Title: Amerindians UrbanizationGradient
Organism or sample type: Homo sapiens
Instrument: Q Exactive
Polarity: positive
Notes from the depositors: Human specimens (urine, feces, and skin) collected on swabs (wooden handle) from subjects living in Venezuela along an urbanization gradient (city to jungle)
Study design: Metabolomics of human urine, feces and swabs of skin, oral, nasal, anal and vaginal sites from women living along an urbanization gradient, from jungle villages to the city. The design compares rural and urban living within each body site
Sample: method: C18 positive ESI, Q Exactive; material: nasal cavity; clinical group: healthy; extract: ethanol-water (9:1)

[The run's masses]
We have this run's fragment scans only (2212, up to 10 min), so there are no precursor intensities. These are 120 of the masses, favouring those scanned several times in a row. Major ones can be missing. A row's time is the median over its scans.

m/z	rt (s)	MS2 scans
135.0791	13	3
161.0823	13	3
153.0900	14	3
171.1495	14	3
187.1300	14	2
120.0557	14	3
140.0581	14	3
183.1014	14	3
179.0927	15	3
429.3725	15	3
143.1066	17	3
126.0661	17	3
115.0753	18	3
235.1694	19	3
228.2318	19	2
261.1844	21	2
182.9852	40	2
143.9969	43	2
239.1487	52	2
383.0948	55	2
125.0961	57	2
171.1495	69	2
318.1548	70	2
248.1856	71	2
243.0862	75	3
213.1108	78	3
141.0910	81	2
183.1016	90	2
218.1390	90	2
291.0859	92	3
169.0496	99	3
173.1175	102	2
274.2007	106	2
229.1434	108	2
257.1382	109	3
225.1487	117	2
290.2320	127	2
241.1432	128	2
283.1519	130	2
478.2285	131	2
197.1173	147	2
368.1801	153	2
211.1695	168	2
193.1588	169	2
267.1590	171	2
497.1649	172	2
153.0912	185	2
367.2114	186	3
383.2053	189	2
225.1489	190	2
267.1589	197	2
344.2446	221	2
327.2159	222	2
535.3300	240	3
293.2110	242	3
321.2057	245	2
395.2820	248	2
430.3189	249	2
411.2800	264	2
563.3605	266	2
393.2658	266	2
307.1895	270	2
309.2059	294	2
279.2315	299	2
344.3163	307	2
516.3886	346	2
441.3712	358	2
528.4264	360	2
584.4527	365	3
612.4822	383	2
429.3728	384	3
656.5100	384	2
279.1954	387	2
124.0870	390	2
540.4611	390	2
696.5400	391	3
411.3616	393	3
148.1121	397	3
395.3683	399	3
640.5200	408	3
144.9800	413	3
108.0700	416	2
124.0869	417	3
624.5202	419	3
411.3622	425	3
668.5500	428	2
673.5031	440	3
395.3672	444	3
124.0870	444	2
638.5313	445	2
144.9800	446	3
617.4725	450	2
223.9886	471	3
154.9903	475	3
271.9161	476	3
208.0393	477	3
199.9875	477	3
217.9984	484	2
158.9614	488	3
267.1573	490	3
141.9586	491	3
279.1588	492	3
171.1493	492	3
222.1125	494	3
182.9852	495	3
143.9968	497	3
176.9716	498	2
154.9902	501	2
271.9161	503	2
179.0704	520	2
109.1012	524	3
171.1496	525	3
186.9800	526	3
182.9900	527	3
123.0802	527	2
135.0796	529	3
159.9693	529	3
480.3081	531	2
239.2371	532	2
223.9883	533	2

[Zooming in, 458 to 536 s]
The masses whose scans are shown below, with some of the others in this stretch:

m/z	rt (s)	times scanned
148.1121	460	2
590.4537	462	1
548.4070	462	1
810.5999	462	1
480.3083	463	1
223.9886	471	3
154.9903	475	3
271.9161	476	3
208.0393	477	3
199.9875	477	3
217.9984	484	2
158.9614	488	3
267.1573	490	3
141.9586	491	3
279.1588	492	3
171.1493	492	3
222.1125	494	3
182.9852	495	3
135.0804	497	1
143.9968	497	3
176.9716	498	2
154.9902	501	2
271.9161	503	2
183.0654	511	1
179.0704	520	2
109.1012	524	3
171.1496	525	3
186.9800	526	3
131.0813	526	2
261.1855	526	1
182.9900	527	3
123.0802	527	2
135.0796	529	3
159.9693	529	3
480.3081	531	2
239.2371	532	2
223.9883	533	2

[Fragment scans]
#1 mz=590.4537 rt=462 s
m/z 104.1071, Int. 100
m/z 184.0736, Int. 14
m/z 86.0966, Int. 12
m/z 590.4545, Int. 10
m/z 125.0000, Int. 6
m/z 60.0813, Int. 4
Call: Ion formula C32H65NO6P+; adduct and structure open. (p = 0.98).
Assigned peaks: 60.0813 = C3H10N+; 86.0966 = C5H12N+; 104.1071 = C5H14NO+; 125.0000 = C2H6O4P+; 184.0736 = C5H15NO4P+; 590.4545 = precursor

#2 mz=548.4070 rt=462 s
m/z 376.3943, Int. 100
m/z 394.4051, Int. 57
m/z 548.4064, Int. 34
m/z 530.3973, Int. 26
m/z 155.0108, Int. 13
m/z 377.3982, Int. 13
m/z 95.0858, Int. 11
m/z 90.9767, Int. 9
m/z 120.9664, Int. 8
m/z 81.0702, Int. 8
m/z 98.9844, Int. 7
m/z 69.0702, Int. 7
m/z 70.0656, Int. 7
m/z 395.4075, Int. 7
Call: [M+H]+ of LPE O-24:2, C29H58NO6P. (p = 0.91).
Assigned peaks: 69.0702 = C5H9+; 70.0656 = C4H8N+; 81.0702 = C6H9+; 95.0858 = C7H11+; 98.9844 = H4O4P+; 155.0108 = C3H8O5P+; 376.3943 = C26H50N+; 394.4051 = C26H52NO+; 530.3973 = C29H57NO5P+; 548.4064 = precursor

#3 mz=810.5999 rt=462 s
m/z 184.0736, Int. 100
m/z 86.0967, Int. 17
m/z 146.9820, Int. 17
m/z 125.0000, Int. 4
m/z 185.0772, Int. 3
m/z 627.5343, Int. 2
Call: Ion C46H85NO8P+, likely [M+H]+ of C46H84NO8P; structure open. (p = 0.93).
Assigned peaks: 86.0967 = C5H12N+; 125.0000 = C2H6O4P+; 184.0736 = C5H15NO4P+

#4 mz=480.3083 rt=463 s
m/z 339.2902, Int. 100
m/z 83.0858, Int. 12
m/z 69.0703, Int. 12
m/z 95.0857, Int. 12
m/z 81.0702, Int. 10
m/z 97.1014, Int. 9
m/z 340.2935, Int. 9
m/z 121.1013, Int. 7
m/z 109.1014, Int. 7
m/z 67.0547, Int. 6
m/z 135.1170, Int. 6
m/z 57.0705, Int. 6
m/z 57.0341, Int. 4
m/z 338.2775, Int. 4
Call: Lipid: LPE 18:1 (C23H46NO7P, [M+H]+). The chain is known only by its carbons and double bonds.
Assigned peaks: 57.0341 = C3H5O+; 57.0705 = C4H9+; 67.0547 = C5H7+; 69.0703 = C5H9+; 81.0702 = C6H9+; 83.0858 = C6H11+; 95.0857 = C7H11+; 97.1014 = C7H13+; 109.1014 = C8H13+; 135.1170 = C10H15+; 339.2902 = C21H39O3+

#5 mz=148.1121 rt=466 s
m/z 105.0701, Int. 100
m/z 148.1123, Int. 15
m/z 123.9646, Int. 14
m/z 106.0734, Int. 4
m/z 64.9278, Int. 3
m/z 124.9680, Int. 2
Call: Ion formula C10H14N+; adduct and structure open. (p = 0.99).
Assigned peaks: 105.0701 = C8H9+; 148.1123 = precursor

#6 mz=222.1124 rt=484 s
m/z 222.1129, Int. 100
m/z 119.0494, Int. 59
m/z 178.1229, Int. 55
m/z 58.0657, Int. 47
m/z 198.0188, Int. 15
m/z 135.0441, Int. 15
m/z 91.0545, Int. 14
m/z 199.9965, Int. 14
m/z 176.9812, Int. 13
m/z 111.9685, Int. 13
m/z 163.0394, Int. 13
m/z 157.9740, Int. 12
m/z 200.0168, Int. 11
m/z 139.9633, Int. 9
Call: Ion formula C12H16NO3+; adduct and structure open. (p = 1.00).
Candidates for C12H16NO3 [M]+, with the chance of each: C[N+](C)(C)CC(=O)c1ccc(C(=O)O)cc1 (in silico) 0.10; C[N+](C)(C)C(C(=O)O)C(=O)c1ccccc1 (in silico) 0.10; not listed 0.80
Assigned peaks: 58.0657 = C3H8N+; 91.0545 = C7H7+; 119.0494 = C8H7O+; 135.0441 = C8H7O2+; 163.0394 = C9H7O3+; 178.1229 = C11H16NO+; 222.1129 = precursor

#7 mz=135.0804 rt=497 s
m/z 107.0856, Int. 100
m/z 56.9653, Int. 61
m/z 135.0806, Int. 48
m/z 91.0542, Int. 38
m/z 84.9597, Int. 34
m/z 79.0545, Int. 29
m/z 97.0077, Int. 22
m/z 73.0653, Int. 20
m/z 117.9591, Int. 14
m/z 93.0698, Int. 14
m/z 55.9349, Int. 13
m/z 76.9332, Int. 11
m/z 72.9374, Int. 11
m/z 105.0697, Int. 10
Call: Ion formula C9H11O+; adduct and structure open. (p = 0.99).
Assigned peaks: 79.0545 = C6H7+; 91.0542 = C7H7+; 93.0698 = C7H9+; 105.0697 = C8H9+; 107.0856 = C8H11+; 135.0806 = precursor

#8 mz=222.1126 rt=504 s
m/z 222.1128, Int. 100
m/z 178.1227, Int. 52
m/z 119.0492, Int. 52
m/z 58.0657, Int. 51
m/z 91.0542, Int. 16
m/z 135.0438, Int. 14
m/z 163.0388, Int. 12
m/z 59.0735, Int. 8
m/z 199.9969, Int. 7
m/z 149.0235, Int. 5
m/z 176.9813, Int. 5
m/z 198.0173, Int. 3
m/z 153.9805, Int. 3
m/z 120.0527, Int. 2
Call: Ion formula C12H16NO3+; adduct and structure open. (p = 1.00).
Candidates for C12H16NO3 [M]+, with the chance of each: C[N+](C)(C)CC(=O)c1ccc(C(=O)O)cc1 (in silico) 0.10; C[N+](C)(C)C(C(=O)O)C(=O)c1ccccc1 (in silico) 0.10; not listed 0.80
Assigned peaks: 58.0657 = C3H8N+; 91.0542 = C7H7+; 119.0492 = C8H7O+; 135.0438 = C8H7O2+; 149.0235 = C8H5O3+; 163.0388 = C9H7O3+; 178.1227 = C11H16NO+; 222.1128 = precursor

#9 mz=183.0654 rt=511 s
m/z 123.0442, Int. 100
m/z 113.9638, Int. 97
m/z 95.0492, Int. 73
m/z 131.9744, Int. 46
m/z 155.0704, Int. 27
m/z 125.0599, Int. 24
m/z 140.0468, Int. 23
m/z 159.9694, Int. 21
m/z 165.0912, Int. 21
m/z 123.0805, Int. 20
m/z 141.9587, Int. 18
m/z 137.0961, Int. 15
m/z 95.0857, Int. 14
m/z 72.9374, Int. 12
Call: Ion C9H11O4+, likely [M+H]+ of C9H10O4; structure open. (p = 0.98).
Candidates for C9H10O4 [M+H]+, with the chance of each: Syringaldehyde, COc1cc(C=O)cc(OC)c1O 0.39; not listed 0.61
Assigned peaks: 95.0492 = C6H7O+; 95.0857 = C7H11+; 123.0442 = C7H7O2+; 125.0599 = C7H9O2+; 140.0468 = C7H8O3+•; 155.0704 = C8H11O3+

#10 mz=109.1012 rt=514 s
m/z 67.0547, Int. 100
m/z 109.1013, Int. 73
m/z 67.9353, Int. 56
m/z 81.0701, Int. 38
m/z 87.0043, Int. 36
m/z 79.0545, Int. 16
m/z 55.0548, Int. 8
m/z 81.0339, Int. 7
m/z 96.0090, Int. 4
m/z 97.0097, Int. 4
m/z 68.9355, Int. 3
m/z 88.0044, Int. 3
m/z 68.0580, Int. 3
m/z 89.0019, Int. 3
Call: Ion formula C8H13+; adduct and structure open. (p = 0.98).
Candidates for C8H12 [M+H]+, with the chance of each: 4-Vinylcyclohexene, C=CC1CC=CCC1 0.06; 1,3-Octadiene, C1=CCCCCC=C1 0.04; not listed 0.90
Assigned peaks: 55.0548 = C4H7+; 67.0547 = C5H7+; 79.0545 = C6H7+; 81.0701 = C6H9+; 109.1013 = precursor

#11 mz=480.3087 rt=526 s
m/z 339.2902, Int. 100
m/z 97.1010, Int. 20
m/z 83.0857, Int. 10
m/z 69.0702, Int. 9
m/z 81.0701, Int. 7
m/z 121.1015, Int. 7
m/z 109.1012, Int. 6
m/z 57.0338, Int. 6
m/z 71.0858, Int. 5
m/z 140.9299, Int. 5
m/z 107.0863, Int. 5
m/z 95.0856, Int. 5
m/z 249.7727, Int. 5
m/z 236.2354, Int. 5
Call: [M+H]+ of LPE 18:1, C23H46NO7P (rule-based lipid annotation). The chain is known only by its carbons and double bonds.
Assigned peaks: 57.0338 = C3H5O+; 69.0702 = C5H9+; 71.0858 = C5H11+; 81.0701 = C6H9+; 83.0857 = C6H11+; 95.0856 = C7H11+; 97.1010 = C7H13+; 107.0863 = C8H11+; 109.1012 = C8H13+; 339.2902 = C21H39O3+

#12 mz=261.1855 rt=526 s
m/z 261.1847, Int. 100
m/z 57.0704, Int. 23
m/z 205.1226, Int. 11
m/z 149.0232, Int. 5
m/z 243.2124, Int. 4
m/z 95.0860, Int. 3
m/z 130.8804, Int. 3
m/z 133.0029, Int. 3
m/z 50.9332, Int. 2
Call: Ion formula C17H25O2+; adduct and structure open. (p = 0.99).
Candidates for C17H24O2 [M+H]+, with the chance of each: 1-(3,5-ditert-butyl-4-hydroxyphenyl)prop-2-en-1-one, C=CC(=O)c1cc(C(C)(C)C)c(O)c(C(C)(C)C)c1 0.06; 6,8-ditert-butyl-3,4-dihydrochromen-2-one, CC(C)(C)c1cc2c(c(C(C)(C)C)c1)OC(=O)CC2 0.03; CC(=O)c1cc(C(C)(C)C)c(C=O)c(C(C)(C)C)c1 (in silico) 0.03; not listed 0.88
Assigned peaks: 57.0704 = C4H9+; 95.0860 = C7H11+; 205.1226 = C13H17O2+; 261.1847 = precursor

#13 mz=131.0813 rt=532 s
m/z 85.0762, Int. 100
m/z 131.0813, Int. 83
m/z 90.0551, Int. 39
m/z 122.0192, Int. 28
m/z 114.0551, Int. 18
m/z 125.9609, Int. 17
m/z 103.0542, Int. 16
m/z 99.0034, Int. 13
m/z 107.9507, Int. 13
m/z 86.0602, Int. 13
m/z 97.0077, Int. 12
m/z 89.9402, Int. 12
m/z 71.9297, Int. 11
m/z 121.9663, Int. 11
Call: Ion formula C5H11N2O2+; adduct and structure open. (p = 0.96).
Assigned peaks: 85.0762 = C4H9N2+; 86.0602 = C4H8NO+; 90.0551 = C3H8NO2+; 114.0551 = C5H8NO2+; 131.0813 = precursor

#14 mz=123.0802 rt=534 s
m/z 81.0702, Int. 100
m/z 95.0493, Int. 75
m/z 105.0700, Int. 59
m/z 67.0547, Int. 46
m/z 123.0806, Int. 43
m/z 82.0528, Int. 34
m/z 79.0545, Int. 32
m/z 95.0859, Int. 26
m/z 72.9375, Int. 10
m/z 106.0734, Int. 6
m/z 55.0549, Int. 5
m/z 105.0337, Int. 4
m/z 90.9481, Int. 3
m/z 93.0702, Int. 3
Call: Ion formula C8H11O+; adduct and structure open. (p = 0.98).
Assigned peaks: 55.0549 = C4H7+; 67.0547 = C5H7+; 79.0545 = C6H7+; 81.0702 = C6H9+; 95.0493 = C6H7O+; 95.0859 = C7H11+; 105.0700 = C8H9+

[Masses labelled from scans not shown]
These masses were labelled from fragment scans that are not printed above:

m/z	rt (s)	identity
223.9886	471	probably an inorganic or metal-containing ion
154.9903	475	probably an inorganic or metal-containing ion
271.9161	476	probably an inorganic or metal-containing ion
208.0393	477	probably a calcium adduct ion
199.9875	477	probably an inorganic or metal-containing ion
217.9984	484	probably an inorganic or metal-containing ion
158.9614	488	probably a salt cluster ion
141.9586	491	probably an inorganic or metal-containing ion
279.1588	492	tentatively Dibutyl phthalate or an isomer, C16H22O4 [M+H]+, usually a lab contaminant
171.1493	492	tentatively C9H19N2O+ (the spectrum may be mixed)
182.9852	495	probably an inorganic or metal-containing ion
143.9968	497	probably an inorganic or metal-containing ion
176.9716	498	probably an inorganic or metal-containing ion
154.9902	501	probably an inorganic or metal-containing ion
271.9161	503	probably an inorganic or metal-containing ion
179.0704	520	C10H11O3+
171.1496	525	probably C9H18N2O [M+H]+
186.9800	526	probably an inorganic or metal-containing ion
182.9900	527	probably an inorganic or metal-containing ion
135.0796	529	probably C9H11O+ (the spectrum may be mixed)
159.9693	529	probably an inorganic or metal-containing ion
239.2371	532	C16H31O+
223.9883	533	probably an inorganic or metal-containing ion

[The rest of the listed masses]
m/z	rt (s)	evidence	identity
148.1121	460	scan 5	C10H14N+
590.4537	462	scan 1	C32H65NO6P+
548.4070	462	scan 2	LPE O-24:2, C29H58NO6P [M+H]+
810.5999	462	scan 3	probably C46H84NO8P [M+H]+
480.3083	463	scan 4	LPE 18:1, C23H46NO7P [M+H]+
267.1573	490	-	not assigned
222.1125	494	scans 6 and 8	C12H16NO3+
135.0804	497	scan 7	C9H11O+
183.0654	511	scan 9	probably C9H10O4 [M+H]+
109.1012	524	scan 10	C8H13+
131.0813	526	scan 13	C5H11N2O2+
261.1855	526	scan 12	C17H25O2+
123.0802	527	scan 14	C8H11O+
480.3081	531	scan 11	LPE 18:1, C23H46NO7P [M+H]+